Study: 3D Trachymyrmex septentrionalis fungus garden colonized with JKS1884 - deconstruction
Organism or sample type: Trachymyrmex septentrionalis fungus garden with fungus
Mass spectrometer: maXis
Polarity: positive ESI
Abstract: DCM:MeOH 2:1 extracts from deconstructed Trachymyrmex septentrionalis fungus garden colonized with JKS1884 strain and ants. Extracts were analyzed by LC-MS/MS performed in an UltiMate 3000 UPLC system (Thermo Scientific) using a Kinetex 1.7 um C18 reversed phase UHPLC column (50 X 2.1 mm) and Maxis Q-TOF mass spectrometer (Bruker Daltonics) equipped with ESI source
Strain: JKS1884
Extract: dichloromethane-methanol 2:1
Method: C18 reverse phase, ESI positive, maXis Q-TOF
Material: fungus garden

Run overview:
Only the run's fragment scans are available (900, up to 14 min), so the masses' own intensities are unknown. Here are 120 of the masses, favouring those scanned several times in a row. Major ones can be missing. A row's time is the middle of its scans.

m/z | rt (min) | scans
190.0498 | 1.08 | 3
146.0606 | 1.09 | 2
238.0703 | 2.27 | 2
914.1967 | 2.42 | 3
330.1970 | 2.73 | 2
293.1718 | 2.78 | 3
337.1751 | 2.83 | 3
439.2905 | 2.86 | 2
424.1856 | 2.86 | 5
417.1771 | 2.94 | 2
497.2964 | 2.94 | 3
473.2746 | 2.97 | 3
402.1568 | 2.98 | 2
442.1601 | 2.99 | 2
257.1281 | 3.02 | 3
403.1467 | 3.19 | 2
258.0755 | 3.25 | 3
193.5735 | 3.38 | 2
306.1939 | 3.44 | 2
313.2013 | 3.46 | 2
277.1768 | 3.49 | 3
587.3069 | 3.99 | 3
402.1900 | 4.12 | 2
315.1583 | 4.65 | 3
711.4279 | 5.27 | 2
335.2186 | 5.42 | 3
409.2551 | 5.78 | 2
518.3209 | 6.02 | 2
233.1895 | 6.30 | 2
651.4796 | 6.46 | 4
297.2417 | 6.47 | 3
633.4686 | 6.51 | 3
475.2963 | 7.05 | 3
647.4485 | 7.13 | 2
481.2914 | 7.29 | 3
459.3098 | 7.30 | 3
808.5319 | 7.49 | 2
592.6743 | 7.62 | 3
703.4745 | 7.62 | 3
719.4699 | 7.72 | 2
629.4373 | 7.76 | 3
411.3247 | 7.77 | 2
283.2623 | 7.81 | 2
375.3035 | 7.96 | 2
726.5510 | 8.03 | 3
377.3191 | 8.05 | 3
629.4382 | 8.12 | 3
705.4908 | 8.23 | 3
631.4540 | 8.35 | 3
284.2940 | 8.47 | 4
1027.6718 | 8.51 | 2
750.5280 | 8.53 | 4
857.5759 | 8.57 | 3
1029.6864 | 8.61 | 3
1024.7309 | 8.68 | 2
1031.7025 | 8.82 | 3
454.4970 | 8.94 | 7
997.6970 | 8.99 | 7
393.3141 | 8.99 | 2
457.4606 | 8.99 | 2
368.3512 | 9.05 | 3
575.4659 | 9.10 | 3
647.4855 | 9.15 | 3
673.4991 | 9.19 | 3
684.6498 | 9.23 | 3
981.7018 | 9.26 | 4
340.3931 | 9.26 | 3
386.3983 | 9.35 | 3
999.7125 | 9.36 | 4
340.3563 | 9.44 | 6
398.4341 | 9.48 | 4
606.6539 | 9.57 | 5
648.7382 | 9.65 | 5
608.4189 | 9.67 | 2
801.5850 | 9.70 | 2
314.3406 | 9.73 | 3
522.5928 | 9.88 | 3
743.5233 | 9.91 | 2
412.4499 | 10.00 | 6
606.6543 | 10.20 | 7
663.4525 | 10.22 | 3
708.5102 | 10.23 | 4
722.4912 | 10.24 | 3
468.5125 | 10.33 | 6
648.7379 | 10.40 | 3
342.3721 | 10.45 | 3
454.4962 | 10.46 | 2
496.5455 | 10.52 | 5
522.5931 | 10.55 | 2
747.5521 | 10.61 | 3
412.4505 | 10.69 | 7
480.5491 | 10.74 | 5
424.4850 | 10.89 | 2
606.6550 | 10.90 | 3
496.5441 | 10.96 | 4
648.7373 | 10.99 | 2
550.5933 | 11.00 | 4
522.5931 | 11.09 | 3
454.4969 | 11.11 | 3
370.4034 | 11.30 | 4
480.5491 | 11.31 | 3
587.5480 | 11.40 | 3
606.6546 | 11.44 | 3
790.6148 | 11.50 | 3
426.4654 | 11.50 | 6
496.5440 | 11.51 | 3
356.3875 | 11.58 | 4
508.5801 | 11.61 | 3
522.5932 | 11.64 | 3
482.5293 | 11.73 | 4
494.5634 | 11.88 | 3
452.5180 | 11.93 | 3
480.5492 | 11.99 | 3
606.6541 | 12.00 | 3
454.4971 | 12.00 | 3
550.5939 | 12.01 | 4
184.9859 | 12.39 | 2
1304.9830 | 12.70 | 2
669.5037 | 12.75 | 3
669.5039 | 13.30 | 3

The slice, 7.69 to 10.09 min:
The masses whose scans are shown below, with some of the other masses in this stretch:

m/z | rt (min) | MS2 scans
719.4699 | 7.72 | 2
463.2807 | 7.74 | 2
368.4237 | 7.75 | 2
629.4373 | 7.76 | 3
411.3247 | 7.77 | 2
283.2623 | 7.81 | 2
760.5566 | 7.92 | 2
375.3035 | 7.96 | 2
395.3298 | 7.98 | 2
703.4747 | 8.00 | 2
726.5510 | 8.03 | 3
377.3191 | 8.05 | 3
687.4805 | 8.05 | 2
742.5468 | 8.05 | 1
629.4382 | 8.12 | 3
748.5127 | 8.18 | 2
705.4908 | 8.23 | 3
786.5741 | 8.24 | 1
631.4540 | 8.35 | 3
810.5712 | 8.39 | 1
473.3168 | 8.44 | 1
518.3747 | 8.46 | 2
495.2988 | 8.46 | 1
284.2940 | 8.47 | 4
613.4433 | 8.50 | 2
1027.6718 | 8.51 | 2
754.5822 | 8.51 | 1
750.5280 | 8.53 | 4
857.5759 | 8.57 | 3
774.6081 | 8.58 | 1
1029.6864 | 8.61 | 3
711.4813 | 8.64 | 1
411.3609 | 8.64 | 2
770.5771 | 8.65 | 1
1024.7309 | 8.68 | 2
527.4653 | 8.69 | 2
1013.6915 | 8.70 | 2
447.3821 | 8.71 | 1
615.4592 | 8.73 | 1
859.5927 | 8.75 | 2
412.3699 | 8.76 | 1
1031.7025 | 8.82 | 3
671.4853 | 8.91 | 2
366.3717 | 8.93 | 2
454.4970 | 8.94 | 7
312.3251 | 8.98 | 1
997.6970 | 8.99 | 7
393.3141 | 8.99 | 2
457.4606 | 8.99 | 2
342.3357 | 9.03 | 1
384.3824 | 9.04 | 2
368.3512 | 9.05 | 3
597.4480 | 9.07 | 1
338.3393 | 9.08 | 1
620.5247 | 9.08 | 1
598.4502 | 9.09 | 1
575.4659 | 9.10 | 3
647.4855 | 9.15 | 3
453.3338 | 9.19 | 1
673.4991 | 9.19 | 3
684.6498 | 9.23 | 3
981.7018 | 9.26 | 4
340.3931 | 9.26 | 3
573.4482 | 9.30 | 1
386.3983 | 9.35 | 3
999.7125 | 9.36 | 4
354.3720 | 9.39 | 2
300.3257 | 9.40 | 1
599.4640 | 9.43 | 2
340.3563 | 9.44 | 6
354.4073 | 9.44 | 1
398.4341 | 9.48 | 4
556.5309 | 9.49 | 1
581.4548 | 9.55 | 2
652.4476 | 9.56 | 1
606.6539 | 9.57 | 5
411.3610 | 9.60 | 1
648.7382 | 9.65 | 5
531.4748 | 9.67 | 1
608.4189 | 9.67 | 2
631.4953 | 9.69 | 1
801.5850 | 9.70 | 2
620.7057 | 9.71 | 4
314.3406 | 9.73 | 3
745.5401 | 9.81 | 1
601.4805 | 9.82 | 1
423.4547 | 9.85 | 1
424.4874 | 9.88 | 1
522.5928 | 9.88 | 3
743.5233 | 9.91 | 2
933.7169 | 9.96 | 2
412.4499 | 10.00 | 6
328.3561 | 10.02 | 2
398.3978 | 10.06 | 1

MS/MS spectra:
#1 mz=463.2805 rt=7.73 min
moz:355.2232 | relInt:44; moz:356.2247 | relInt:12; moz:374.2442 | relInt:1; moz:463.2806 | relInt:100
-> Likely formula C28H40O4 ([M+Na]+, ion C28H40NaO4+). (p = 0.75).
Candidates for C28H40O4 [M+Na]+, with the chance of each:
  Jiangxienone, CC(C)C(C)C=CC(C)C1CCC2C(=CC(=O)OC3(C)CCC=CC3=O)C(=O)CCC21C, p=0.48
  other, p=0.52
Assigned peaks:
  355.2232 C21H32NaO3+ loss of C7H8O
  463.2806 C28H40NaO4+ precursor

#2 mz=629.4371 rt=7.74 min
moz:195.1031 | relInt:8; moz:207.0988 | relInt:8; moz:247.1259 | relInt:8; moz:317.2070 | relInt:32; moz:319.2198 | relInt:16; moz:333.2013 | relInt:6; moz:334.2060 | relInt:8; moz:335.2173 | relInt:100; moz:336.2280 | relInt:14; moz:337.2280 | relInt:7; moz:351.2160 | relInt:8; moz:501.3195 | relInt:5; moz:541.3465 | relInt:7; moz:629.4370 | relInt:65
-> Tentative composition C36H62NaO7+. This spectrum alone may not be enough to confirm it.

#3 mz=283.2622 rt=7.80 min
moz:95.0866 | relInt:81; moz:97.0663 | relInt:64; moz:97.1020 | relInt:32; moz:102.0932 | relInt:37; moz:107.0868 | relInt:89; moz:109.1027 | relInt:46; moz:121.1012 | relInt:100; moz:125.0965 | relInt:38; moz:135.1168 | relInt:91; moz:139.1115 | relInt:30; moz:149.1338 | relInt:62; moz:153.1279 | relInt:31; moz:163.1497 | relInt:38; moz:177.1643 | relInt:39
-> Probably FA 18:1, C18H34O2, as [M+H]+.

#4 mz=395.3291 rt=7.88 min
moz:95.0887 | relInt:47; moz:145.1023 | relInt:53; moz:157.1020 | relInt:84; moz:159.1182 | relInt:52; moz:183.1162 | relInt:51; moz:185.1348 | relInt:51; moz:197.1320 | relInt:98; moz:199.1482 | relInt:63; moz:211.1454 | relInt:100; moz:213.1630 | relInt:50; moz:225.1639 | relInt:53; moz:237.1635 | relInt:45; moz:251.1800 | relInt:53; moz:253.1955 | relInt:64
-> Ion formula C28H43O+; adduct and structure open. (p = 1.00).
Candidates, with the chance of each:
  Cerevisterol, CC(C)C(C)C=CC(C)C1CCC2C3=CC(O)C4(O)CC(O)CCC4(C)C3CCC21C as [M+H-2H2O]+, p=0.17
  ergosta-5,7,22,24(28)-tetraen-3beta-ol, C=C(C=CC(C)C1CCC2C3=CC=C4CC(O)CCC4(C)C3CCC21C)C(C)C as [M+H]+, p=0.14
  2beta,3beta,12alpha-trihydroxyergosta-7,22-diene, CC(C)C(C)C=CC(C)C1CCC2C3=CCC4CC(O)C(O)CC4(C)C3CC(O)C21C as [M+H-2H2O]+, p=0.06
  other, p=0.63
Assigned peaks:
  145.1023 C11H13+
  157.1020 C12H13+
  183.1162 C14H15+
  197.1320 C15H17+ loss of C13H26O
  199.1482 C15H19+ loss of C13H24O
  213.1630 C16H21+ loss of C12H22O
  225.1639 C17H21+ loss of C11H22O
  237.1635 C18H21+ loss of C10H22O
  251.1800 C19H23+ loss of C9H20O
  253.1955 C19H25+ loss of C9H18O

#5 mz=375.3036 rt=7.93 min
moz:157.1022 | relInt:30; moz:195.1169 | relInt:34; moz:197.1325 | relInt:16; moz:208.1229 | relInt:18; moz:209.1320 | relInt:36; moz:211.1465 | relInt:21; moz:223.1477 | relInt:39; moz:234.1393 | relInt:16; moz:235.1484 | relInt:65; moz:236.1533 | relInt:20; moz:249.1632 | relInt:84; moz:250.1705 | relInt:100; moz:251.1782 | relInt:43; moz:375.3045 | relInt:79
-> Tentative composition C28H39+. This scan alone may not settle the call. (p = 0.86).
Assigned peaks:
  157.1022 C12H13+
  195.1169 C15H15+ loss of C13H24
  197.1325 C15H17+ loss of C13H22
  209.1320 C16H17+ loss of C12H22
  223.1477 C17H19+ loss of C11H20
  235.1484 C18H19+ loss of C10H20
  249.1632 C19H21+ loss of C9H18
  375.3045 C28H39+ precursor

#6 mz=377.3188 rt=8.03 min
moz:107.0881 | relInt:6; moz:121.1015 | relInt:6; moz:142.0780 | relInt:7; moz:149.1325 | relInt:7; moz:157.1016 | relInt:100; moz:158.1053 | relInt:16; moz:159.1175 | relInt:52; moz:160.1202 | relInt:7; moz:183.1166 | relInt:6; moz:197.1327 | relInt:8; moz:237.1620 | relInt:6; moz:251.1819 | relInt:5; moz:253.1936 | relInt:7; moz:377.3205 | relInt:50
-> Tentative composition C28H41+. (p = 0.75).
Assigned peaks:
  121.1015 C9H13+
  149.1325 C11H17+
  157.1016 C12H13+
  159.1175 C12H15+
  183.1166 C14H15+ loss of C14H26
  197.1327 C15H17+ loss of C13H24
  377.3205 C28H41+ precursor

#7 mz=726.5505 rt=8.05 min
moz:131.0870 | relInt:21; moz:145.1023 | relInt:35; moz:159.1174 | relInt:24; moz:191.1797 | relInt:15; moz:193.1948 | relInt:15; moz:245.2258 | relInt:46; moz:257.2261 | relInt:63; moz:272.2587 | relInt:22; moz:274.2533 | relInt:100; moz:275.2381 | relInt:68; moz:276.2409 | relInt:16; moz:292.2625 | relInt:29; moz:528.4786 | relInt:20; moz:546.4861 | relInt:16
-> Likely formula C41H75NO9 ([M+H]+, ion C41H76NO9+). (p = 0.95).
Assigned peaks:
  145.1023 C11H13+
  159.1174 C12H15+
  191.1797 C14H23+
  193.1948 C14H25+
  245.2258 C18H29+
  257.2261 C19H29+
  272.2587 C16H34NO2+
  274.2533 C19H32N+
  275.2381 C19H31O+
  292.2625 C19H34NO+
  528.4786 C35H62NO2+ loss of C6H14O7

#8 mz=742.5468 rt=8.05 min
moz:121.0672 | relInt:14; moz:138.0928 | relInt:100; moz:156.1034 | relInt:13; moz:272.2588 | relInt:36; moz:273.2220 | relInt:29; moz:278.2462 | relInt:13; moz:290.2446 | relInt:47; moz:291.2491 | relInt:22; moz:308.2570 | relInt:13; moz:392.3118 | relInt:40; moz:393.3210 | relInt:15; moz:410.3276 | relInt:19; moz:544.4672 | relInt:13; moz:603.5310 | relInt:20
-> Tentative composition C41H76NO10+. (p = 0.56).
Assigned peaks:
  272.2588 C16H34NO2+
  273.2220 C19H29O+
  393.3210 C21H45O6+
  410.3276 C24H44NO4+
  544.4672 C39H60O+•

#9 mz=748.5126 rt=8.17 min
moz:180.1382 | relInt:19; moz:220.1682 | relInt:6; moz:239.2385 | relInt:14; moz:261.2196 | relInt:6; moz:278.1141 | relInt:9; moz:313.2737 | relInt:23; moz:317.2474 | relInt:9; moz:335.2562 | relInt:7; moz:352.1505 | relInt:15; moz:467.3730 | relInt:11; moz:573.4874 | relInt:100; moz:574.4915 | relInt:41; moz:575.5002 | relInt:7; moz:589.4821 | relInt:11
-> Likely formula C39H74NO10P ([M+H]+, ion C39H75NO10P+). (p = 0.78).
Assigned peaks:
  180.1382 C11H18NO+
  239.2385 C16H31O+
  278.1141 C11H21NO5P+
  313.2737 C19H37O3+
  317.2474 C21H33O2+
  352.1505 C18H24O7+•
  467.3730 C28H51O5+
  573.4874 C37H65O4+
  589.4821 C37H65O5+

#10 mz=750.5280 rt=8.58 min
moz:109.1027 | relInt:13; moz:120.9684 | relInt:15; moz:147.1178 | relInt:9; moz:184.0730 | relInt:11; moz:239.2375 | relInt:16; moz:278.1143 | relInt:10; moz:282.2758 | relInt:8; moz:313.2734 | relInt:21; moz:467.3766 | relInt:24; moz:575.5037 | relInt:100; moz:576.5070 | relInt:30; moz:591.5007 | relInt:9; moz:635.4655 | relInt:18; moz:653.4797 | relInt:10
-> Ion formula C39H77NO10P+; adduct and structure open. This scan alone may not settle the call. (p = 0.93).
Assigned peaks:
  120.9684 C2H2O4P+
  147.1178 C11H15+
  184.0730 C5H15NO4P+
  239.2375 C16H31O+
  278.1143 C11H21NO5P+
  313.2734 C19H37O3+
  575.5037 C37H67O4+
  591.5007 C37H67O5+
  635.4655 C34H68O8P+ loss of C5H9NO2

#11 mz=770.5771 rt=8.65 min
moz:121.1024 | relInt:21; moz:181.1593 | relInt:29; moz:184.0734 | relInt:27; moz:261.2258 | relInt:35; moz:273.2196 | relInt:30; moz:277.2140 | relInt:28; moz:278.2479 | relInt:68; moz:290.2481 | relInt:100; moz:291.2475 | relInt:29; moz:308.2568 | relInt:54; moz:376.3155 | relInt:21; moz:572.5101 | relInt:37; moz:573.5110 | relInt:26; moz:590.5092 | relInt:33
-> Tentative composition C43H80NO10+.

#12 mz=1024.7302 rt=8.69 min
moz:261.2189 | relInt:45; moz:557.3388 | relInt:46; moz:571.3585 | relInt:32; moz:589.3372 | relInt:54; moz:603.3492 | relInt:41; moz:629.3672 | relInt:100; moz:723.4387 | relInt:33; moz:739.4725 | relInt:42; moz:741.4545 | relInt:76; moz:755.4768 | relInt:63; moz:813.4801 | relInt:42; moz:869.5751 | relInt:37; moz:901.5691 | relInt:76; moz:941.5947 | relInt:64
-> Unknown.

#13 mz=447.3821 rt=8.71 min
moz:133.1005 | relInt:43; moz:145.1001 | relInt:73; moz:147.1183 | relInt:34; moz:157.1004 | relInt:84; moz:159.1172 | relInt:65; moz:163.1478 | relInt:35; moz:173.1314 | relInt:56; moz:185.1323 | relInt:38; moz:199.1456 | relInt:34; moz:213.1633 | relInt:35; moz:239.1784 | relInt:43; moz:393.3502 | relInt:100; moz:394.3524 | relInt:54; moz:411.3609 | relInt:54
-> Ion formula C29H51O3+; adduct and structure open. This ion alone may not settle the call.

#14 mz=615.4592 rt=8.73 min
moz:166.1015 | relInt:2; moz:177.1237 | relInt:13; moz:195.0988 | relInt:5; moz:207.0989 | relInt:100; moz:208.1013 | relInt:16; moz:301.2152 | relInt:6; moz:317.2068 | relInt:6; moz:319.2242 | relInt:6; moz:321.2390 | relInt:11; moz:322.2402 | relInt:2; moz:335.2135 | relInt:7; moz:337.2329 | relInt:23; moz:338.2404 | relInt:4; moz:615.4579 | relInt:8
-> Tentative composition C36H64NaO6+. This spectrum alone may not be enough to confirm it. (p = 0.51).
Assigned peaks:
  195.0988 C9H16NaO3+
  207.0989 C10H16NaO3+
  319.2242 C18H32NaO3+
  321.2390 C18H34NaO3+
  615.4579 C36H64NaO6+ precursor

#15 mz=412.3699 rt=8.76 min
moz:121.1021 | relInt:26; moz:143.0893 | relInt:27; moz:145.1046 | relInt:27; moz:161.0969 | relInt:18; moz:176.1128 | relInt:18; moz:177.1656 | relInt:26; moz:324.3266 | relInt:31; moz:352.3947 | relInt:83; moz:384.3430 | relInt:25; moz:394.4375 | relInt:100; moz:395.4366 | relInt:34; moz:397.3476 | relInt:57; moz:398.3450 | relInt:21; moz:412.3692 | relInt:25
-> Small ions: 121.1021 C9H13+.

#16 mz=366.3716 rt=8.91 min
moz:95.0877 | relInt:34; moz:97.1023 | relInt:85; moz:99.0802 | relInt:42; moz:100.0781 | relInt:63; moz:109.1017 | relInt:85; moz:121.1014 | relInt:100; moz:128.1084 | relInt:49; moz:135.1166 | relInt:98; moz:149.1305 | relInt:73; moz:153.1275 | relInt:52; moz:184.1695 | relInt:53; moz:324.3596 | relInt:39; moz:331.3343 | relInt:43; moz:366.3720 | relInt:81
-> Probably FA 24:1 amide, C24H47NO, as [M+H]+.

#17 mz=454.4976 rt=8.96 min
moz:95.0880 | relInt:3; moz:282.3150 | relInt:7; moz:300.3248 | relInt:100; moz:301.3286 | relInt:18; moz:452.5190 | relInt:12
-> Tentative composition C30H64NO+. This scan alone may not settle the call.

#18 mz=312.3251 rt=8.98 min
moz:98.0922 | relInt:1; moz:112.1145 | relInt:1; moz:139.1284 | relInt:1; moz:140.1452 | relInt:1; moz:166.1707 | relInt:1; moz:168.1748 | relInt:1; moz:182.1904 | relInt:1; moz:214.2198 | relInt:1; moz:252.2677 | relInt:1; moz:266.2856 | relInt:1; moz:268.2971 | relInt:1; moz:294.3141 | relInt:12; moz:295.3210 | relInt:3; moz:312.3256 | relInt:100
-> Ion formula C20H42NO+; adduct and structure open. This scan alone may not settle the call.

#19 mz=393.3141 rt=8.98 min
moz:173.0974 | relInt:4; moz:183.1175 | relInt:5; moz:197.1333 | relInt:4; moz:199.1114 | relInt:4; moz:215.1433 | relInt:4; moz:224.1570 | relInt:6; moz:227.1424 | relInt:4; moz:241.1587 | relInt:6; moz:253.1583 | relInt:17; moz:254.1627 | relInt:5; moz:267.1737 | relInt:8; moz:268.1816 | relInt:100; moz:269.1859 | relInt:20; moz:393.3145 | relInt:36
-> Tentative composition C28H41O+. This scan alone may not settle the call. (p = 0.76).
Candidates, with the chance of each:
  1alpha,25-dihydroxyvitamin D2, C=C1C(=CC=C2CCCC3(C)C2CCC3C(C)C=CC(C)C(C)(C)O)CC(O)CC1O as [M+H-2H2O]+, p=0.16
  ergosta-7,9(11),22-trien-3beta,5beta,6beta-triol, CC(C)C(C)C=CC(C)C1CCC2C3=CC(O)C4(O)CC(O)CCC4(C)C3=CCC21C as [M+H-2H2O]+, p=0.05
  C=C(C=CC(C)C1CCC2C3=CC=C4CCCCC4(C)C3CCC21C)C(C)C=O as [M+H]+, p=0.04
  other, p=0.75
Assigned peaks:
  183.1175 C14H15+
  197.1333 C15H17+ loss of C13H24O
  199.1114 C14H15O+ loss of C14H26
  215.1433 C15H19O+ loss of C13H22
  241.1587 C17H21O+ loss of C11H20
  253.1583 C18H21O+ loss of C10H20
  267.1737 C19H23O+ loss of C9H18
  268.1816 C19H24O+•
  393.3145 C28H41O+ precursor

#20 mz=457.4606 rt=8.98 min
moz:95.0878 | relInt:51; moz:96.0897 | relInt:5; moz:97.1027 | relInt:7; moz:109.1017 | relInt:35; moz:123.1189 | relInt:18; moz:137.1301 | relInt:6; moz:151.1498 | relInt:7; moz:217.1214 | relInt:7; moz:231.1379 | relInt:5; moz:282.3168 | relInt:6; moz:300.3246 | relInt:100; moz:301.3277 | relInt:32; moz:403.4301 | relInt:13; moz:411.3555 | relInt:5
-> Ion formula C29H61O3+; adduct and structure open. This scan alone may not settle the call. Much of the strong signal is not assigned to this ion.

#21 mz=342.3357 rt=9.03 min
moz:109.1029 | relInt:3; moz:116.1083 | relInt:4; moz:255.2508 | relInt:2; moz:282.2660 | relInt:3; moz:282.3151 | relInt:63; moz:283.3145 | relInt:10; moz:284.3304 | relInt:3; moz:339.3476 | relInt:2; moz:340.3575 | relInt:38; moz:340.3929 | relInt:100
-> Likely formula C21H43NO2 ([M+H]+, ion C21H44NO2+). Much of the strong signal is not assigned to this ion.

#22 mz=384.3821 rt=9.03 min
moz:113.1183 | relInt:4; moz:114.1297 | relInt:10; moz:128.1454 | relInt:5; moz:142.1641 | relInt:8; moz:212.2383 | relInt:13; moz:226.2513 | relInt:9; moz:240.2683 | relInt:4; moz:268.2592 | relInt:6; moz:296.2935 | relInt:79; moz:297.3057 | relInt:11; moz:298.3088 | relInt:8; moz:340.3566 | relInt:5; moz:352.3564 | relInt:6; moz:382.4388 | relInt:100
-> Tentative composition C24H50NO2+.

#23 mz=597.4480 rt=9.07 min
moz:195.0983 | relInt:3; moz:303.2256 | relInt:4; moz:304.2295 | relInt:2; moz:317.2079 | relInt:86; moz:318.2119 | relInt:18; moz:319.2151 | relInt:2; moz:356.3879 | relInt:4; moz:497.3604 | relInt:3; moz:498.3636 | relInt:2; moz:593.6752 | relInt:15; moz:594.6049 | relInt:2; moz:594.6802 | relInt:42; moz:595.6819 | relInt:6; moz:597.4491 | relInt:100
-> Tentative composition C36H62NaO5+. (p = 0.61).
Assigned peaks:
  317.2079 C18H30NaO3+
  597.4491 C36H62NaO5+ precursor

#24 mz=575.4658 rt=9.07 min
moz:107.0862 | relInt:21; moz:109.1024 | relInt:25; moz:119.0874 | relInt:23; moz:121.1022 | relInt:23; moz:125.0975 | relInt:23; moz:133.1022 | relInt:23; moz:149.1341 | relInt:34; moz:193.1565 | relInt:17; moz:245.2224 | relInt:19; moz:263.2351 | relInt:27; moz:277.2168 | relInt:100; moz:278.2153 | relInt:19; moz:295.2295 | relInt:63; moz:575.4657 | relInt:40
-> Tentative composition C36H63O5+. This scan alone may not settle the call.

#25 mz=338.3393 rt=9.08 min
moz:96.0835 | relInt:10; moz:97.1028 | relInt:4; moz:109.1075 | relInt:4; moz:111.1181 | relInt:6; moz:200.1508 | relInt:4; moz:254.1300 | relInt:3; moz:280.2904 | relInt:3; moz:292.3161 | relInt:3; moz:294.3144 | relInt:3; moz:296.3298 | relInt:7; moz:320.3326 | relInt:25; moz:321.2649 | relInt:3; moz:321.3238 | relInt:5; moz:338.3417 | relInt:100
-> Ion formula C22H44NO+; adduct and structure open. This scan alone may not settle the call.

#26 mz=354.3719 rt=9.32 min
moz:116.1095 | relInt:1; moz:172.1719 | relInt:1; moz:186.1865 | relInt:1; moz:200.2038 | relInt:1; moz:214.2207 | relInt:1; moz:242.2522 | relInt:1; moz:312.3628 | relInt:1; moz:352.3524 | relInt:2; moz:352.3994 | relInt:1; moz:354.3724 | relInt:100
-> Tentative composition C23H48NO+. This scan alone may not settle the call.

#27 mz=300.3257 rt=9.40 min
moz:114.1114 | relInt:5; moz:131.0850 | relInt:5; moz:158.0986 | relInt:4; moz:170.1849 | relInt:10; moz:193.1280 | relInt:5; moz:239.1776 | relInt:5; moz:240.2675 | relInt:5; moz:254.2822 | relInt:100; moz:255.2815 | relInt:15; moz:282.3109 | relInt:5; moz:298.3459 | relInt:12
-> Tentative composition C19H42NO+. Possibly formed in the source.

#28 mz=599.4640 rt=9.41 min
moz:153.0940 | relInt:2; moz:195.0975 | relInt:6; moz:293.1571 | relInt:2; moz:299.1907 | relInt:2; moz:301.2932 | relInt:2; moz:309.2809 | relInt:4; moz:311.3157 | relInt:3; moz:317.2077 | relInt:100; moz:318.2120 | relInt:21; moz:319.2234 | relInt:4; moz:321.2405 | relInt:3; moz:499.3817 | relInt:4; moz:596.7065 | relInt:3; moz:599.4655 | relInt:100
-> Likely formula C36H64O5 ([M+Na]+, ion C36H64NaO5+). (p = 0.70).
Assigned peaks:
  309.2809 C20H37O2+
  317.2077 C18H30NaO3+
  599.4655 C36H64NaO5+ precursor

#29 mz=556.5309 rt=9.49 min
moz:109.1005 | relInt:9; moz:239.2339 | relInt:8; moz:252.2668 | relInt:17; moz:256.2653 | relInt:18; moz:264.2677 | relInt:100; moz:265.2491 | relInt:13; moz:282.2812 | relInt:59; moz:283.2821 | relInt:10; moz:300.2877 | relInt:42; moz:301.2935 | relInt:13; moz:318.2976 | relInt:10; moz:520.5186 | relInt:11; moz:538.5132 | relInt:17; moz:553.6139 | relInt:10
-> Probably Cer 34:0;O3, C34H69NO4, as [M+H]+. This scan alone may not settle the call. (p = 0.73).
Assigned peaks:
  109.1005 C8H13+
  256.2653 C16H34NO+
  264.2677 C18H34N+
  282.2812 C18H36NO+

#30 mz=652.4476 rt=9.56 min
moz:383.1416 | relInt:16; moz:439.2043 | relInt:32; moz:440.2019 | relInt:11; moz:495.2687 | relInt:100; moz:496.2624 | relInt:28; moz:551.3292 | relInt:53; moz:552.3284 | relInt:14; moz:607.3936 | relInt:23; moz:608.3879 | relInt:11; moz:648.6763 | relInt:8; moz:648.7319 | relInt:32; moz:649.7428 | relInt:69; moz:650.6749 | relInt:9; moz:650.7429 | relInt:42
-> Mass differences fit C2H7N to 607.3936.

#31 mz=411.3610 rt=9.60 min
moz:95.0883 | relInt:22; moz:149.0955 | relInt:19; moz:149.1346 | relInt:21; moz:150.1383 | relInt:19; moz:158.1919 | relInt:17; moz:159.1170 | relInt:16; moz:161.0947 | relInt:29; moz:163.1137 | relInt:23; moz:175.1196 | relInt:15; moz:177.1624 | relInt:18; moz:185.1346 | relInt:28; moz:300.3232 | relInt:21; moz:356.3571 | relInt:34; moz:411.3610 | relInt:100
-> Ion formula C29H47O+; adduct and structure open. This scan alone may not settle the call.

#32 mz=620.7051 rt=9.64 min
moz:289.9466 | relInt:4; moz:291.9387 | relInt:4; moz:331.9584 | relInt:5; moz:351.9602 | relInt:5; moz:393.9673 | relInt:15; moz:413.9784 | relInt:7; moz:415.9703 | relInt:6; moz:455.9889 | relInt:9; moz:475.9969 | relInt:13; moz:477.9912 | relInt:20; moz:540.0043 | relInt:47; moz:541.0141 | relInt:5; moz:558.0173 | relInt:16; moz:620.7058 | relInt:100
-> Reads as inorganic or metal-containing ion. (p = 0.80)

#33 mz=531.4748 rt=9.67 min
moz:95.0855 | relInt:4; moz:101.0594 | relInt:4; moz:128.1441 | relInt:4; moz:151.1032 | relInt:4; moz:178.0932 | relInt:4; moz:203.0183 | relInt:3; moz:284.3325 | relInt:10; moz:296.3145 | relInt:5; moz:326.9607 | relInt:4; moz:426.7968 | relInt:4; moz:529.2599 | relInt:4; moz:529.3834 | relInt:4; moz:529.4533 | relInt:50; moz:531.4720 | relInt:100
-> Small ions: 128.1441 C8H18N+, 95.0855 C7H11+.

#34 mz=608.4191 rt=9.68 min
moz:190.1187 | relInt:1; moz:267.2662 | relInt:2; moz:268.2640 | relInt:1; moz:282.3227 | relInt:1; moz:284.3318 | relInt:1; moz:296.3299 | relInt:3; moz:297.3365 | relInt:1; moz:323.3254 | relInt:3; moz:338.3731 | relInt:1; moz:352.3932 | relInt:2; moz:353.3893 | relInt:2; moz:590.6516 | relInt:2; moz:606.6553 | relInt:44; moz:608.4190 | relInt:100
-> Tentative composition C36H60NNaO3P+. This ion alone may not settle the call.

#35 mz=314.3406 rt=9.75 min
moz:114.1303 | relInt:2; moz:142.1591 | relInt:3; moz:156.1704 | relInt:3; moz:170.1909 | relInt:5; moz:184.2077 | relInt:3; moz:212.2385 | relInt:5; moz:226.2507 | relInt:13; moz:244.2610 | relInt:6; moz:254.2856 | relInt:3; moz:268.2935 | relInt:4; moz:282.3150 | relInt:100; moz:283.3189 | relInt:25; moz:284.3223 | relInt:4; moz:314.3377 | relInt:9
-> Formula candidates: C20H44NO+ 0.39. Mass differences fit CH4O to 282.3150. Small ions: 170.1909 C11H24N+.

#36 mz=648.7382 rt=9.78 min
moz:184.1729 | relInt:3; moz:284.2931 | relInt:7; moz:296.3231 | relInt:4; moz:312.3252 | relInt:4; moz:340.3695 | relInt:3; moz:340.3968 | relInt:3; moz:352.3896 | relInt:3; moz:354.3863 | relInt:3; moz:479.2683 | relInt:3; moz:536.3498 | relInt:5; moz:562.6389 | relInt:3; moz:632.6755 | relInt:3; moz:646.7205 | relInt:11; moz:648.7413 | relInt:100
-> Tentative composition C45H94N+.

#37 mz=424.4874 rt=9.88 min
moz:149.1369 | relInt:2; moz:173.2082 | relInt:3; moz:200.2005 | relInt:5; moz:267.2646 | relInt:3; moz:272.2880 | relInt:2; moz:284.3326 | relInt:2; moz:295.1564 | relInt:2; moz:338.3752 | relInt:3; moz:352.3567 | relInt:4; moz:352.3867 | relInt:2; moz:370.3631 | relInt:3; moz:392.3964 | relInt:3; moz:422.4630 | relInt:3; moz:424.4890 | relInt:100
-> Tentative composition C29H62N+.

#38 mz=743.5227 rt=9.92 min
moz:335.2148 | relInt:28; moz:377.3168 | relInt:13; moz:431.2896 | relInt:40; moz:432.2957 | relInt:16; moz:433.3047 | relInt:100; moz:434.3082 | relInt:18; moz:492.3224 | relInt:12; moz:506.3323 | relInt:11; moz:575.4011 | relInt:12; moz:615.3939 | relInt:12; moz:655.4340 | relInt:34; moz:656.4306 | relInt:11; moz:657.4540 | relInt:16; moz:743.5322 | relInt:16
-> Unknown.

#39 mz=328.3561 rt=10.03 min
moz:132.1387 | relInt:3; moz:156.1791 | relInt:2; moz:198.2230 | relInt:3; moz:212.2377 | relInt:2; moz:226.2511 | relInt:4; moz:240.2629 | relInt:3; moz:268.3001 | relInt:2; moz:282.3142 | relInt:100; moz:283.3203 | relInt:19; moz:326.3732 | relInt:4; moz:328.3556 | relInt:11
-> Ion formula C21H46NO+; adduct and structure open. This scan alone may not settle the call.

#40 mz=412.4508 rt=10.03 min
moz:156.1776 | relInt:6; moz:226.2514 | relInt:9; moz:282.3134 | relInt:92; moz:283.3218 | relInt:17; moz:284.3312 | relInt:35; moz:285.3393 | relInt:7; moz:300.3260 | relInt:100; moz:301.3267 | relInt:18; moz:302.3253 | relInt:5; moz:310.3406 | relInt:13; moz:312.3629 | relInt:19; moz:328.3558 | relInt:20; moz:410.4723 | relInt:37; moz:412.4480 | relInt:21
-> Ion formula C27H58NO+; adduct and structure open. This scan alone may not settle the call.

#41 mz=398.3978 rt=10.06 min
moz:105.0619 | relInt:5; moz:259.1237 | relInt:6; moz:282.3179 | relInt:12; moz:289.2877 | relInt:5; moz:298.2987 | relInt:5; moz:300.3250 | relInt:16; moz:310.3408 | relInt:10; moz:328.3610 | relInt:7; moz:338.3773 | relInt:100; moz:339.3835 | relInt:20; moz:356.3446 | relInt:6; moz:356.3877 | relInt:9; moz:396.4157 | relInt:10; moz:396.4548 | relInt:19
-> Tentative composition C25H52NO2+. This scan alone may not settle the call. (p = 0.77).
Assigned peaks:
  300.3250 C19H42NO+ loss of C6H10O
  338.3773 C23H48N+ loss of C2H4O2
  356.3877 C23H50NO+ loss of C2H2O

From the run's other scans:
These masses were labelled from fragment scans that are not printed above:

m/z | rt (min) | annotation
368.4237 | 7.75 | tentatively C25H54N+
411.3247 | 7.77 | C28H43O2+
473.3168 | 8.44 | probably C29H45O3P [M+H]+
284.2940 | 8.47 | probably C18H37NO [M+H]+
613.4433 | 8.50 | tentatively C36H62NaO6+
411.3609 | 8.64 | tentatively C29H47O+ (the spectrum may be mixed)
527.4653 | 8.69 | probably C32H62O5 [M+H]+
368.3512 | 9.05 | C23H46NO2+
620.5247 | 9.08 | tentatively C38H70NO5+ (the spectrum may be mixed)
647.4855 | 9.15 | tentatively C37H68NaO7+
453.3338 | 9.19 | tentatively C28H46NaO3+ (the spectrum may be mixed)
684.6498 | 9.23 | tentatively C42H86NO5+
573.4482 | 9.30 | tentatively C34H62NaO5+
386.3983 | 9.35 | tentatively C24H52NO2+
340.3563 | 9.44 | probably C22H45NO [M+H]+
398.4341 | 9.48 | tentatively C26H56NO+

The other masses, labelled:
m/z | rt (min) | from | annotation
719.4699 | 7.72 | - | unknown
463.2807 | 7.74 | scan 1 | probably C28H40O4 [M+Na]+
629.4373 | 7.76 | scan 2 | tentatively C36H62NaO7+
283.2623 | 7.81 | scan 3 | likely FA 18:1, C18H34O2 [M+H]+
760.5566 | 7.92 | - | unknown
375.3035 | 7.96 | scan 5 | tentatively C28H39+
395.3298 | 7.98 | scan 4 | C28H43O+
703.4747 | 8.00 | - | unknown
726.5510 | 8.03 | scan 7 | probably C41H75NO9 [M+H]+
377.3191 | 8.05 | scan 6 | tentatively C28H41+
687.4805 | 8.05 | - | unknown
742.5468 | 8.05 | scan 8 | tentatively C41H76NO10+
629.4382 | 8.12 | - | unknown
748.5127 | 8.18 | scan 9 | probably C39H74NO10P [M+H]+
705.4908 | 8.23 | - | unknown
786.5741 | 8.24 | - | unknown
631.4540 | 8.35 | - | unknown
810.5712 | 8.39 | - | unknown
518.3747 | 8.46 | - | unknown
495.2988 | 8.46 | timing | probably [M+Na]+ of the molecule that gives 473.3168 (C29H45O3P)
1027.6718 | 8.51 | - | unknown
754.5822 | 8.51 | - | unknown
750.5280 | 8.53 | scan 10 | probably C39H77NO10P+
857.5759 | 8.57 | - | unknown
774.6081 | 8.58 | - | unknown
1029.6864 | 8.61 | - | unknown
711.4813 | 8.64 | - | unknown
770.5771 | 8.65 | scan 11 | tentatively C43H80NO10+
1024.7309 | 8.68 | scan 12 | unknown
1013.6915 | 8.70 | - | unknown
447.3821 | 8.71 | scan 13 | probably C29H51O3+
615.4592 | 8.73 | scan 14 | tentatively C36H64NaO6+
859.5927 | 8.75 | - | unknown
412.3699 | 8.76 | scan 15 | unknown
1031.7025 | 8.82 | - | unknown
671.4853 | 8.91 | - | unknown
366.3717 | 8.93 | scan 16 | likely FA 24:1 amide, C24H47NO [M+H]+
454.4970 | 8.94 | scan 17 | tentatively C30H64NO+
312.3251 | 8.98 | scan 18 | probably C20H42NO+
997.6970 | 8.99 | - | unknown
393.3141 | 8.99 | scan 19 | tentatively C28H41O+
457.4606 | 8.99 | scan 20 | probably C29H61O3+ (the spectrum may be mixed)
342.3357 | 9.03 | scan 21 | probably C21H43NO2 [M+H]+ (the spectrum may be mixed)
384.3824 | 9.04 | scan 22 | tentatively C24H50NO2+
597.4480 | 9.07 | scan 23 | tentatively C36H62NaO5+
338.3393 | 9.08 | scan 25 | probably C22H44NO+
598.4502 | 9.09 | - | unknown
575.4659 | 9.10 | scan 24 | tentatively C36H63O5+
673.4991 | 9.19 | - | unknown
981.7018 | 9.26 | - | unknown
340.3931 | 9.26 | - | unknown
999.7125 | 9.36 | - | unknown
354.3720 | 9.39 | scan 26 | tentatively C23H48NO+
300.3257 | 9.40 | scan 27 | tentatively C19H42NO+
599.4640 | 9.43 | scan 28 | probably C36H64O5 [M+Na]+
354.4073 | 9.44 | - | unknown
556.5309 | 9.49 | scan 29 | likely Cer 34:0;O3, C34H69NO4 [M+H]+
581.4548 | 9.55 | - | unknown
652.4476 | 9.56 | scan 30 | unknown
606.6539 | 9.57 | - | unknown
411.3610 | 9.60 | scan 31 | probably C29H47O+
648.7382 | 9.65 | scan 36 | tentatively C45H94N+
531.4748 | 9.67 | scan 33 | unknown
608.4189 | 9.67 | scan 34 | tentatively C36H60NNaO3P+
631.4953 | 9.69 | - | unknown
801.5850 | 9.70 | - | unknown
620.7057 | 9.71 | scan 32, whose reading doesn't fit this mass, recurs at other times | unknown (perhaps background, or a peak's tail)
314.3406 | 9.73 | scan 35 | unknown
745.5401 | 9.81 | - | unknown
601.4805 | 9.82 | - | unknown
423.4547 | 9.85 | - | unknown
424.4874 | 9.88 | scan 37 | tentatively C29H62N+
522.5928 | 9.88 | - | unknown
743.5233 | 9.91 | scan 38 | unknown
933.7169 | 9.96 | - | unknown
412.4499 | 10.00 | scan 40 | probably C27H58NO+
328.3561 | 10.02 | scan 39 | probably C21H46NO+
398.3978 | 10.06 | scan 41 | tentatively C25H52NO2+

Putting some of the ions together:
- At 8.44 min, 2 masses probably come from one molecule, C29H45O3P: 473.3168 [M+H]+ and 495.2988 [M+Na]+.